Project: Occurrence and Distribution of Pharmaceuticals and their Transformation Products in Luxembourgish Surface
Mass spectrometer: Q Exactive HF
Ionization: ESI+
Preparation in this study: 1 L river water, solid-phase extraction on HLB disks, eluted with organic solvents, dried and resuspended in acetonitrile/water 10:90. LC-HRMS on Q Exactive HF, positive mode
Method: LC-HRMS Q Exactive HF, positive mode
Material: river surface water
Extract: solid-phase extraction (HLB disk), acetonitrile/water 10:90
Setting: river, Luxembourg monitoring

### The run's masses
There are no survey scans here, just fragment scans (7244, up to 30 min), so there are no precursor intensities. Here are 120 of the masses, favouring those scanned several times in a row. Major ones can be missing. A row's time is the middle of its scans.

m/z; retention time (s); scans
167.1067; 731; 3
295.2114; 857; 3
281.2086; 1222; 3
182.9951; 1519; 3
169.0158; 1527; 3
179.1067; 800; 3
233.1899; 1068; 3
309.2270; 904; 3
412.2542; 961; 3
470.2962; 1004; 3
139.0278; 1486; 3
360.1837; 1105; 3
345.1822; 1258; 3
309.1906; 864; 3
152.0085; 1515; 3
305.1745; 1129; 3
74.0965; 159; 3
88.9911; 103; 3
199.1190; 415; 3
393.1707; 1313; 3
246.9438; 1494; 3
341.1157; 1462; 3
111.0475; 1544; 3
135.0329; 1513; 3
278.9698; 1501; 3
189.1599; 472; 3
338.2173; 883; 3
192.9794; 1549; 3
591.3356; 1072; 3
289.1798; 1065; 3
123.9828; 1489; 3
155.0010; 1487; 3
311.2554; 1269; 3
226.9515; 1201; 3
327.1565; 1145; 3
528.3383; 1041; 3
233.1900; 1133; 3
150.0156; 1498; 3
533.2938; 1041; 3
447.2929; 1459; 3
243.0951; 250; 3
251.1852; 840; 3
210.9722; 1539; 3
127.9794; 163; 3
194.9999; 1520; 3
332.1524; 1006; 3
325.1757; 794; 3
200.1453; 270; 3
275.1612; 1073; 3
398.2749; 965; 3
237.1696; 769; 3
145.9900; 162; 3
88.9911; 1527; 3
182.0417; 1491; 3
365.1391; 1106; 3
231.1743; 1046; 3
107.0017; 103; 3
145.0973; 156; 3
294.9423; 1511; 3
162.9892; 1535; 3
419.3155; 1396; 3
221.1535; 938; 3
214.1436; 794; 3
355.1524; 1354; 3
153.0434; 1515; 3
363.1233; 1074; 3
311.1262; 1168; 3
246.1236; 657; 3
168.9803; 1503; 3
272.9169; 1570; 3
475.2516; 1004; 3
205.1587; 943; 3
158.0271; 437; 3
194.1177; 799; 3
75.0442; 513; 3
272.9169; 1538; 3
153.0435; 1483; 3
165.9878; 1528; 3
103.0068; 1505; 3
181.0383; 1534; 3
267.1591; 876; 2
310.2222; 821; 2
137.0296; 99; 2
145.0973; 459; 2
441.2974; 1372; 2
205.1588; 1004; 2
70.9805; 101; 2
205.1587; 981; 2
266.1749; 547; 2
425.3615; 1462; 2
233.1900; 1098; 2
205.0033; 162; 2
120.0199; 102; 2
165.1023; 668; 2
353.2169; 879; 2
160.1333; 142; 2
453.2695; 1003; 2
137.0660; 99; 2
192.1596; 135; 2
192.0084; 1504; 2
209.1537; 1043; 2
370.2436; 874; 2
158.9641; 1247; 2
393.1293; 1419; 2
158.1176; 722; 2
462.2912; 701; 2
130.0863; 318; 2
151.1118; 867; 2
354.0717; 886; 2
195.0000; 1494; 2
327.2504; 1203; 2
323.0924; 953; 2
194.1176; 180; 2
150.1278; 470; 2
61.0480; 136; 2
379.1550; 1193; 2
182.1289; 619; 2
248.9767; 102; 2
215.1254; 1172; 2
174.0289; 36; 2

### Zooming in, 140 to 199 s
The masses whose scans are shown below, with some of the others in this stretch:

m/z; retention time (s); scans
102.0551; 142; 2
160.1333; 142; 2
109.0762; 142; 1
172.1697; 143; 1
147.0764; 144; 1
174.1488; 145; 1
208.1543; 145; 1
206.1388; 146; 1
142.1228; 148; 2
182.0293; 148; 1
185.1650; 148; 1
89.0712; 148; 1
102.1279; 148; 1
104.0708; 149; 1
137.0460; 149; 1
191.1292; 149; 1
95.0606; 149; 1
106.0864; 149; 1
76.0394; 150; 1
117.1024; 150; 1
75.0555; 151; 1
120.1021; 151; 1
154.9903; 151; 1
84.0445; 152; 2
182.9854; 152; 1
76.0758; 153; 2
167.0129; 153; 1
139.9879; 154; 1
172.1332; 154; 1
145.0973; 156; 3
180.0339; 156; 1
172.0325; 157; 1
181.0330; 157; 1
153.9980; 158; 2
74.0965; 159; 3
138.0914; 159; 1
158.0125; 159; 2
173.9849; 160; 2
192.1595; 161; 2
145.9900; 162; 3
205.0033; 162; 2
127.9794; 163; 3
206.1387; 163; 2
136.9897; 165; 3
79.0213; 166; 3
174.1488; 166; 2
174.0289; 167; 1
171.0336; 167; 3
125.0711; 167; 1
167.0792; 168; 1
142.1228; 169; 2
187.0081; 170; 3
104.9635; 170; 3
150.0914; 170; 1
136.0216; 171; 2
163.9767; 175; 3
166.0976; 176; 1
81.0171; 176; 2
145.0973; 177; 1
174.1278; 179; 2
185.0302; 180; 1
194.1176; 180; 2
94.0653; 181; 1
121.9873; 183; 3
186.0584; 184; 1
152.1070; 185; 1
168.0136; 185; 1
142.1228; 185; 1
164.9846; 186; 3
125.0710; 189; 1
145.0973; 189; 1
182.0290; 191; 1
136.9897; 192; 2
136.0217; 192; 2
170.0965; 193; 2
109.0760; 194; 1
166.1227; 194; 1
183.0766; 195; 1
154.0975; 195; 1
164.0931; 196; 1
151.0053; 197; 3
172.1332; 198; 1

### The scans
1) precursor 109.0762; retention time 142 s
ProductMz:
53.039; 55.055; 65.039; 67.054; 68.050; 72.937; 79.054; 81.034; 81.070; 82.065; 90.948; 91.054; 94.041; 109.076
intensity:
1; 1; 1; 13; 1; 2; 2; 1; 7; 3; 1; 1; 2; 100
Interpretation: Composition C6H9N2+; not identified further. Estimated probability 1.00. Likely class: Diazines.
Assigned peaks: 53.039 = C4H5+; 55.055 = C4H7+; 65.039 = C5H5+; 67.054 = C5H7+; 68.050 = C4H6N+; 82.065 = C5H8N+; 109.076 = C6H9N2+ (precursor)

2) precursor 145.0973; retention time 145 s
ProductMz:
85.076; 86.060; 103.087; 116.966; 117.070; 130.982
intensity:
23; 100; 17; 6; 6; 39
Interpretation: Ion C6H13N2O2+, likely [M+H]+ of C6H12N2O2; structure open. Estimated probability 0.97. Likely class: Carboxylic acids and derivatives.
Candidates for C6H12N2O2 [M+H]+, with the chance of each: N,N'-Diacetylethylenediamine, CC(=O)NCCNC(C)=O: 0.49; none of these: 0.51
Assigned peaks: 85.076 = C4H9N2+; 86.060 = C4H8NO+; 103.087 = C4H11N2O+

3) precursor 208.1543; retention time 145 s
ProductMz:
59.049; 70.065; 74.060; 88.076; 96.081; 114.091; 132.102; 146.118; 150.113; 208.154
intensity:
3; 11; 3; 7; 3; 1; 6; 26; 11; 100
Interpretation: Composition C9H22NO4+; not identified further. Estimated probability 1.00.
Assigned peaks: 59.049 = C3H7O+; 70.065 = C4H8N+; 74.060 = C3H8NO+; 88.076 = C4H10NO+; 96.081 = C6H10N+; 114.091 = C6H12NO+; 132.102 = C6H14NO2+; 146.118 = C7H16NO2+; 150.113 = C6H16NO3+; 208.154 = C9H22NO4+ (precursor)

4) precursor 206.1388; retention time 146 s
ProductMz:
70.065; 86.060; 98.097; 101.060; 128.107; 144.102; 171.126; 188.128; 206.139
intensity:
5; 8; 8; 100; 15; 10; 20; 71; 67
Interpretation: Ion C9H20NO4+, likely [M+H]+ of C9H19NO4; structure open. Estimated probability 0.95.
Assigned peaks: 70.065 = C4H8N+; 86.060 = C4H8NO+; 98.097 = C6H12N+; 101.060 = C5H9O2+; 128.107 = C7H14NO+; 144.102 = C7H14NO2+; 188.128 = C9H18NO3+; 206.139 = C9H20NO4+ (precursor)

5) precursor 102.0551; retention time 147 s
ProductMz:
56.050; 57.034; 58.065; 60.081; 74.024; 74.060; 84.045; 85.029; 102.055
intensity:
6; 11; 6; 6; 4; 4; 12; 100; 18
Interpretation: Composition C4H8NO2+; not identified further. Estimated probability 1.00.
Assigned peaks: 56.050 = C3H6N+; 57.034 = C3H5O+; 58.065 = C3H8N+; 74.024 = C2H4NO2+; 74.060 = C3H8NO+; 84.045 = C4H6NO+; 85.029 = C4H5O2+; 102.055 = C4H8NO2+ (precursor)

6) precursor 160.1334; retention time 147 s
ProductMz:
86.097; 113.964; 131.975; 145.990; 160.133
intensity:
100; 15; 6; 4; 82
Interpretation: Composition C8H18NO2+; not identified further. Estimated probability 0.97.
Assigned peaks: 86.097 = C5H12N+; 160.133 = C8H18NO2+ (precursor)

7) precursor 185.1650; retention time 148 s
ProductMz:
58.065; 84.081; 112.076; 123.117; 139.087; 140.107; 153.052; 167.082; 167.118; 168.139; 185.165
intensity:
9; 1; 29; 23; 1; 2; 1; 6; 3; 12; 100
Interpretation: Composition C10H21N2O+; not identified further. Estimated probability 1.00.
Assigned peaks: 58.065 = C3H8N+; 84.081 = C5H10N+; 112.076 = C6H10NO+; 123.117 = C9H15+; 140.107 = C8H14NO+; 168.139 = C10H18NO+; 185.165 = C10H21N2O+ (precursor)

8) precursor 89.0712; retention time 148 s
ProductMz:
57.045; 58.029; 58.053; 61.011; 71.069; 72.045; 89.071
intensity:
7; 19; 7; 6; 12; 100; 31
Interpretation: Composition C3H9N2O+; not identified further. Estimated probability 1.00.
Assigned peaks: 57.045 = C2H5N2+; 58.029 = C2H4NO+; 72.045 = C3H6NO+; 89.071 = C3H9N2O+ (precursor)

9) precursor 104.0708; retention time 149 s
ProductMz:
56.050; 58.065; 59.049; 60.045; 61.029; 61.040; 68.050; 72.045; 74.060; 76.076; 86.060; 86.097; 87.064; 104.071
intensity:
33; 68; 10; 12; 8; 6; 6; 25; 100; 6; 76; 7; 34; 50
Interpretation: Ion C4H10NO2+, likely [M+H]+ of C4H9NO2; structure open. Estimated probability 0.97.
Candidates for C4H9NO2 [M+H]+, with the chance of each: [3-(hydroxymethyl)aziridin-2-yl]methanol, OCC1NC1CO: 0.07; 2-(2-hydroxyethylamino)acetaldehyde, O=CCNCCO: 0.05; none of these: 0.88
Assigned peaks: 56.050 = C3H6N+; 58.065 = C3H8N+; 59.049 = C3H7O+; 60.045 = C2H6NO+; 61.029 = C2H5O2+; 68.050 = C4H6N+; 72.045 = C3H6NO+; 74.060 = C3H8NO+; 76.076 = C3H10NO+; 86.060 = C4H8NO+; 104.071 = C4H10NO2+ (precursor)

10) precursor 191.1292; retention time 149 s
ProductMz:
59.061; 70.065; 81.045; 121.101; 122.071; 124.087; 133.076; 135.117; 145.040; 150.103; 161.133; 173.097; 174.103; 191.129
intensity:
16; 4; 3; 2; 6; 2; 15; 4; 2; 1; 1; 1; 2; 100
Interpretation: Composition C10H15N4+; not identified further. Estimated probability 0.91.
Assigned peaks: 59.061 = C2H7N2+; 70.065 = C4H8N+; 81.045 = C4H5N2+; 122.071 = C6H8N3+; 124.087 = C6H10N3+; 133.076 = C8H9N2+; 150.103 = C8H12N3+; 174.103 = C10H12N3+; 191.129 = C10H15N4+ (precursor)

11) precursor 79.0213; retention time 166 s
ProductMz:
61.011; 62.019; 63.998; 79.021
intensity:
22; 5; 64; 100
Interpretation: [M+H]+ of C2H6OS: Dimethyl sulfoxide, C[S+](C)[O-]. Estimated probability 0.90.
Candidates for C2H6OS [M+H]+, with the chance of each: Dimethyl sulfoxide, C[S+](C)[O-]: 0.90; none of these: 0.10
Assigned peaks: 61.011 = C2H5S+; 79.021 = C2H7OS+ (precursor)

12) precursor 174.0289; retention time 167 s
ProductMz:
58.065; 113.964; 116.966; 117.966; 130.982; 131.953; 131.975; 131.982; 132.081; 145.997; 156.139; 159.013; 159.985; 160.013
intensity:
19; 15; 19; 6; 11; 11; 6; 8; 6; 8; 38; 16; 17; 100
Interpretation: No confident formula. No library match.

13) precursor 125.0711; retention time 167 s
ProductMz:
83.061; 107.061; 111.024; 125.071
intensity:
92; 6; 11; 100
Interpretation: Ion C6H9N2O+, likely [M+H]+ of C6H8N2O; structure open. Estimated probability 0.88.
Candidates for C6H8N2O [M+H]+, with the chance of each: 1-(1-methylimidazol-2-yl)ethanone, CC(=O)c1nccn1C: 0.06; 1-(1,4-dihydropyrazin-2-yl)ethanone, CC(=O)C1=CNC=CN1: 0.03; 1-(4-methyl-4H-pyrazol-3-yl)ethanone, CC(=O)C1=NN=CC1C: 0.03; none of these: 0.88
Assigned peaks: 83.061 = C4H7N2+; 107.061 = C6H7N2+; 125.071 = C6H9N2O+ (precursor)

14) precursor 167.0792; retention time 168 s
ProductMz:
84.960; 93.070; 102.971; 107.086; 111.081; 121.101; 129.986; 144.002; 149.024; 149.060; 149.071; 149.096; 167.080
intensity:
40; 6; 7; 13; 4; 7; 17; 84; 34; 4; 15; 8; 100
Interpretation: Composition C6H12N2NaO2+; not identified further. Another ion of the same compound would help confirm this.

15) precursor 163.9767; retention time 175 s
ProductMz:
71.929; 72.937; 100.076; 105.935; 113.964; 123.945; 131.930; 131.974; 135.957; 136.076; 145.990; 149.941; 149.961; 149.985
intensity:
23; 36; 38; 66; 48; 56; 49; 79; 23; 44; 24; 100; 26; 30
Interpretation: Likely inorganic or metal-containing ion. Estimated probability 0.80.

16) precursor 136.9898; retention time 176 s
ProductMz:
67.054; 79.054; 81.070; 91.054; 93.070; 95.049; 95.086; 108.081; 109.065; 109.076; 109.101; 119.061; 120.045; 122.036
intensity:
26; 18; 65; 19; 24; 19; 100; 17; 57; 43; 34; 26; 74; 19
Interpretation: No confident formula. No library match.

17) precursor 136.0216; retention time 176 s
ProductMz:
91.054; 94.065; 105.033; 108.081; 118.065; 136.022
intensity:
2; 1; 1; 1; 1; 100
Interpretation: Tentative composition C7H6NS+.

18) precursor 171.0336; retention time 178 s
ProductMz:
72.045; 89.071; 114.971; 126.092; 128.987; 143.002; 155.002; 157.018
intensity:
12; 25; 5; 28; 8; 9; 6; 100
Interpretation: Likely calcium adduct ion: CaC7H10NNa+. Estimated probability 0.72.

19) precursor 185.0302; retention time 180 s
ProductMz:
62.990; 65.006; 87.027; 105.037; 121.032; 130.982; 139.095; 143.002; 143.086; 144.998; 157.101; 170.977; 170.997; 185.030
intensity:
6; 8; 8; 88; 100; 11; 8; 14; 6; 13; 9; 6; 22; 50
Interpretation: Ion C5H13O3S2+, likely [M+H]+ of C5H12O3S2; structure open. Estimated probability 0.93.
Candidates for C5H12O3S2 [M+H]+, with the chance of each: 1-methylsulfinyl-3-methylsulfonylpropane, CS(=O)CCCS(C)(=O)=O: 0.10; none of these: 0.90
Assigned peaks: 62.990 = CH3OS+; 65.006 = CH5OS+; 87.027 = C4H7S+; 105.037 = C4H9OS+; 121.032 = C4H9O2S+; 185.030 = C5H13O3S2+ (precursor)

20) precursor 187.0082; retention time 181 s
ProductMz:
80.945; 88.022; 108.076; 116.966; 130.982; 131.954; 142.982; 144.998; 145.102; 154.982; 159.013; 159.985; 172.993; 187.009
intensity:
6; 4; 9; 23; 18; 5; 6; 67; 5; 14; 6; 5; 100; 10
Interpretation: Precursor loses CH4O to 154.982, C2H2O to 144.998. No confident formula. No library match.

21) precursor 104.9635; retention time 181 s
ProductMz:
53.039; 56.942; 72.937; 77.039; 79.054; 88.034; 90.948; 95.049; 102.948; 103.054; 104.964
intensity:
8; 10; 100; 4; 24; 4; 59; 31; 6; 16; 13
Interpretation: Likely iron adduct ion: FeCH5O2+. Estimated probability 0.97.

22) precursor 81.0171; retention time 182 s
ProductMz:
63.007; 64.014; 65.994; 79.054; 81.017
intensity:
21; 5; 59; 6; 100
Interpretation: Precursor loses H2O to 63.007. No confident formula. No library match.

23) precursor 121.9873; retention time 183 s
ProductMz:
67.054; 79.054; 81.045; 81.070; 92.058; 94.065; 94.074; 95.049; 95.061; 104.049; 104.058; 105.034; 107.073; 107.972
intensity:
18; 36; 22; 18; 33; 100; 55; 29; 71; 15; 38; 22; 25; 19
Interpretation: No confident formula. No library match.

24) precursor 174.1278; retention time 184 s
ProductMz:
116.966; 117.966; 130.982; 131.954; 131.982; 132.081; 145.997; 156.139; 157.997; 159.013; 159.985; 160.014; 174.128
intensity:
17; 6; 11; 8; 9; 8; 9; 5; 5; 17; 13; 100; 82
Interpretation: Tentative composition C12H16N+. Another ion of the same compound would help confirm this. Much of the strong signal is not assigned to this ion.

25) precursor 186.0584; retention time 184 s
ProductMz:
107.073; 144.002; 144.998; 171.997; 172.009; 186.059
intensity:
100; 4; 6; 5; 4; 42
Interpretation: Ion C8H12NO2S+, likely [M+H]+ of C8H11NO2S; structure open. Estimated probability 0.96.
Assigned peaks: 107.073 = C7H9N+•; 186.059 = C8H12NO2S+ (precursor)

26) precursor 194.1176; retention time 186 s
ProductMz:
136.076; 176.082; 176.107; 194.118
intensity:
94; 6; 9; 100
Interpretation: [M+H]+ of C11H15NO2; best candidate, uncertain: CC(=O)CC(C)Nc1ccc(O)cc1. Estimated probability 0.65.
Candidates for C11H15NO2 [M+H]+, with the chance of each: CC(=O)CC(C)Nc1ccc(O)cc1: 0.65; 4-(4-methoxyanilino)butan-2-one, COc1ccc(NCCC(C)=O)cc1: 0.08; none of these: 0.27
Assigned peaks: 136.076 = C8H10NO+; 176.107 = C11H14NO+; 194.118 = C11H16NO2+ (precursor)

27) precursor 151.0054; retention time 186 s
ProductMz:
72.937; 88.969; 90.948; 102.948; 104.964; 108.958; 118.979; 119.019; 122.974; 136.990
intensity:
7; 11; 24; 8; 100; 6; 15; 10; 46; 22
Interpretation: Likely inorganic or metal-containing ion. Estimated probability 0.80.

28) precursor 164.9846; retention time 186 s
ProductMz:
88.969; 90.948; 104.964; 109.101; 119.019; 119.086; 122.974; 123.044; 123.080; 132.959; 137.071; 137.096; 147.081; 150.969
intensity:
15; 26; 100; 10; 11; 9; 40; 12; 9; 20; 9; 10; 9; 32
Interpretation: Likely iron adduct ion: FeC3H9O4+. Estimated probability 0.97.

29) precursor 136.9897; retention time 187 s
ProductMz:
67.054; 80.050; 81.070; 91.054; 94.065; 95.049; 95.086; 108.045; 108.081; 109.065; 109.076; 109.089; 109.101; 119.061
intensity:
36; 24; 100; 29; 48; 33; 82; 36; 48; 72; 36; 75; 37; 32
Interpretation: Likely iron adduct ion: FeC2H9O3+. A better scan would help confirm this. Estimated probability 0.95.

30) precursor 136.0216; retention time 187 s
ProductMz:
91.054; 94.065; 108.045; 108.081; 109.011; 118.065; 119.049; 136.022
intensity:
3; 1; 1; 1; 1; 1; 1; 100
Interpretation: Tentative composition C7H6NS+.

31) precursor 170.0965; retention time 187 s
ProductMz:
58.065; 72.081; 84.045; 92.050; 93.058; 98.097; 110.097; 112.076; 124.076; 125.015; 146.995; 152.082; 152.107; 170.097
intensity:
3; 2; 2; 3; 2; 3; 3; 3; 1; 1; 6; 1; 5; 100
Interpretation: Composition C12H12N+; not identified further.

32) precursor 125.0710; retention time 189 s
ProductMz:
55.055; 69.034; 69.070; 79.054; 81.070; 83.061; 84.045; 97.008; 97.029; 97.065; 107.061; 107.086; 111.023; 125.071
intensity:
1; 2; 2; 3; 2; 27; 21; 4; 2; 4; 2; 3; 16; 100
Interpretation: Composition C6H9N2O+; not identified further. Estimated probability 1.00.
Assigned peaks: 55.055 = C4H7+; 69.034 = C4H5O+; 69.070 = C5H9+; 83.061 = C4H7N2+; 84.045 = C4H6NO+; 107.061 = C6H7N2+; 125.071 = C6H9N2O+ (precursor)

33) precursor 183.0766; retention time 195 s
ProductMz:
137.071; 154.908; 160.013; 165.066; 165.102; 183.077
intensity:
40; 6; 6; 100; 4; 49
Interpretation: Composition C8H11N2O3+; not identified further. Estimated probability 1.00.
Assigned peaks: 137.071 = C7H9N2O+; 165.066 = C8H9N2O2+; 183.077 = C8H11N2O3+ (precursor)

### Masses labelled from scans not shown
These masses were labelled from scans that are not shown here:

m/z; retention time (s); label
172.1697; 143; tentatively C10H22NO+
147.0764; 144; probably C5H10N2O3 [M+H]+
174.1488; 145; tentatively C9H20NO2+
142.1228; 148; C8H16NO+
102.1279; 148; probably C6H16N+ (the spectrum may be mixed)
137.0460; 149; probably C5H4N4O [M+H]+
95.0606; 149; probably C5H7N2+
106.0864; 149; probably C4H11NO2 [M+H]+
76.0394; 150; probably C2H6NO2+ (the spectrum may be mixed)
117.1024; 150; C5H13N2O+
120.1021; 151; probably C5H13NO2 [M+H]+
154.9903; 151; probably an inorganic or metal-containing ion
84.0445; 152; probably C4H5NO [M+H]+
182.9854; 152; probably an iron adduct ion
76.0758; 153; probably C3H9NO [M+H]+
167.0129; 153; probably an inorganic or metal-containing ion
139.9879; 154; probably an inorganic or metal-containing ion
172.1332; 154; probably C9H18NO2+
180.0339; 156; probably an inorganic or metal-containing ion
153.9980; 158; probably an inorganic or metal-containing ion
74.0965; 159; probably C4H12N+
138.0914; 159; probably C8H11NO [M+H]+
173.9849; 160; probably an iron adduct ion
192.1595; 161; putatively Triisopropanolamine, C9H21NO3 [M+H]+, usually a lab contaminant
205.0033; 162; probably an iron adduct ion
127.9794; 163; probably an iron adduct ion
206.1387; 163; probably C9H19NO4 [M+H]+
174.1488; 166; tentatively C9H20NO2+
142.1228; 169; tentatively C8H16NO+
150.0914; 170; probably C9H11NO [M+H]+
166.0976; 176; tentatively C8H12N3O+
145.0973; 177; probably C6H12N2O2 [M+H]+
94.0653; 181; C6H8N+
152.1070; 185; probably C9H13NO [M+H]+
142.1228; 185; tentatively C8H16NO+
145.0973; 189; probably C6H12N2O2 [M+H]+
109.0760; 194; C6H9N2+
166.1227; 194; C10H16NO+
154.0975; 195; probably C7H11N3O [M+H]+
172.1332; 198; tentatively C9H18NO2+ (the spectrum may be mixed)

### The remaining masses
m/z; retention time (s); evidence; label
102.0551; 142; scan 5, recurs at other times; C4H8NO2+ (perhaps background, or a peak's tail)
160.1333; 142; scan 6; C8H18NO2+
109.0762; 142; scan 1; C6H9N2+
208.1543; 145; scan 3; C9H22NO4+
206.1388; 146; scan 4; probably C9H19NO4 [M+H]+
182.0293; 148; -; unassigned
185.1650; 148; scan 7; C10H21N2O+
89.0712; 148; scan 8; C3H9N2O+
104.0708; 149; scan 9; probably C4H9NO2 [M+H]+
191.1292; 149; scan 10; C10H15N4+
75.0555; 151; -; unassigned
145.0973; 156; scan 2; probably C6H12N2O2 [M+H]+
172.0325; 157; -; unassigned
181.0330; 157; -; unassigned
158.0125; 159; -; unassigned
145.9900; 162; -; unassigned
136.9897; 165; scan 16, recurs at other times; unassigned (perhaps background, or a peak's tail)
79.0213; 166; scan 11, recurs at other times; Dimethyl sulfoxide, C2H6OS [M+H]+, usually a lab contaminant (perhaps background, or a peak's tail)
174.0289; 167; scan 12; unassigned
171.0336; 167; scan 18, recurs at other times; probably a calcium adduct ion (perhaps background, or a peak's tail)
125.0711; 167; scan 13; probably C6H8N2O [M+H]+
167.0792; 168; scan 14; probably C6H12N2NaO2+
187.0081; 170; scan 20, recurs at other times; unassigned (perhaps background, or a peak's tail)
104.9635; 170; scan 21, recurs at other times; probably an iron adduct ion (perhaps background, or a peak's tail)
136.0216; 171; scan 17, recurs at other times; tentatively C7H6NS+ (perhaps background, or a peak's tail)
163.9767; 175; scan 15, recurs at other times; probably an inorganic or metal-containing ion (perhaps background, or a peak's tail)
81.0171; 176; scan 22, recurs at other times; unassigned (perhaps background, or a peak's tail)
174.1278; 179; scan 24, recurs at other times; tentatively C12H16N+ (the spectrum may be mixed) (perhaps background, or a peak's tail)
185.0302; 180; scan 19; probably C5H12O3S2 [M+H]+
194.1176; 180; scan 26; tentatively CC(=O)CC(C)Nc1ccc(O)cc1, C11H15NO2 [M+H]+
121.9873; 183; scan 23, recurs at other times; unassigned (perhaps background, or a peak's tail)
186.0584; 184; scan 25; probably C8H11NO2S [M+H]+
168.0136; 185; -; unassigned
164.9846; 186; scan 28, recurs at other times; probably an iron adduct ion (perhaps background, or a peak's tail)
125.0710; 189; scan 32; C6H9N2O+
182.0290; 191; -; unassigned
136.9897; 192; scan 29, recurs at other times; probably an iron adduct ion (perhaps background, or a peak's tail)
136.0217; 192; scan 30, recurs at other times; tentatively C7H6NS+ (perhaps background, or a peak's tail)
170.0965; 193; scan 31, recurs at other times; probably C12H12N+ (perhaps background, or a peak's tail)
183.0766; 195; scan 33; C8H11N2O3+
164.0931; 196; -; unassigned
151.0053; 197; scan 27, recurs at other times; probably an inorganic or metal-containing ion (perhaps background, or a peak's tail)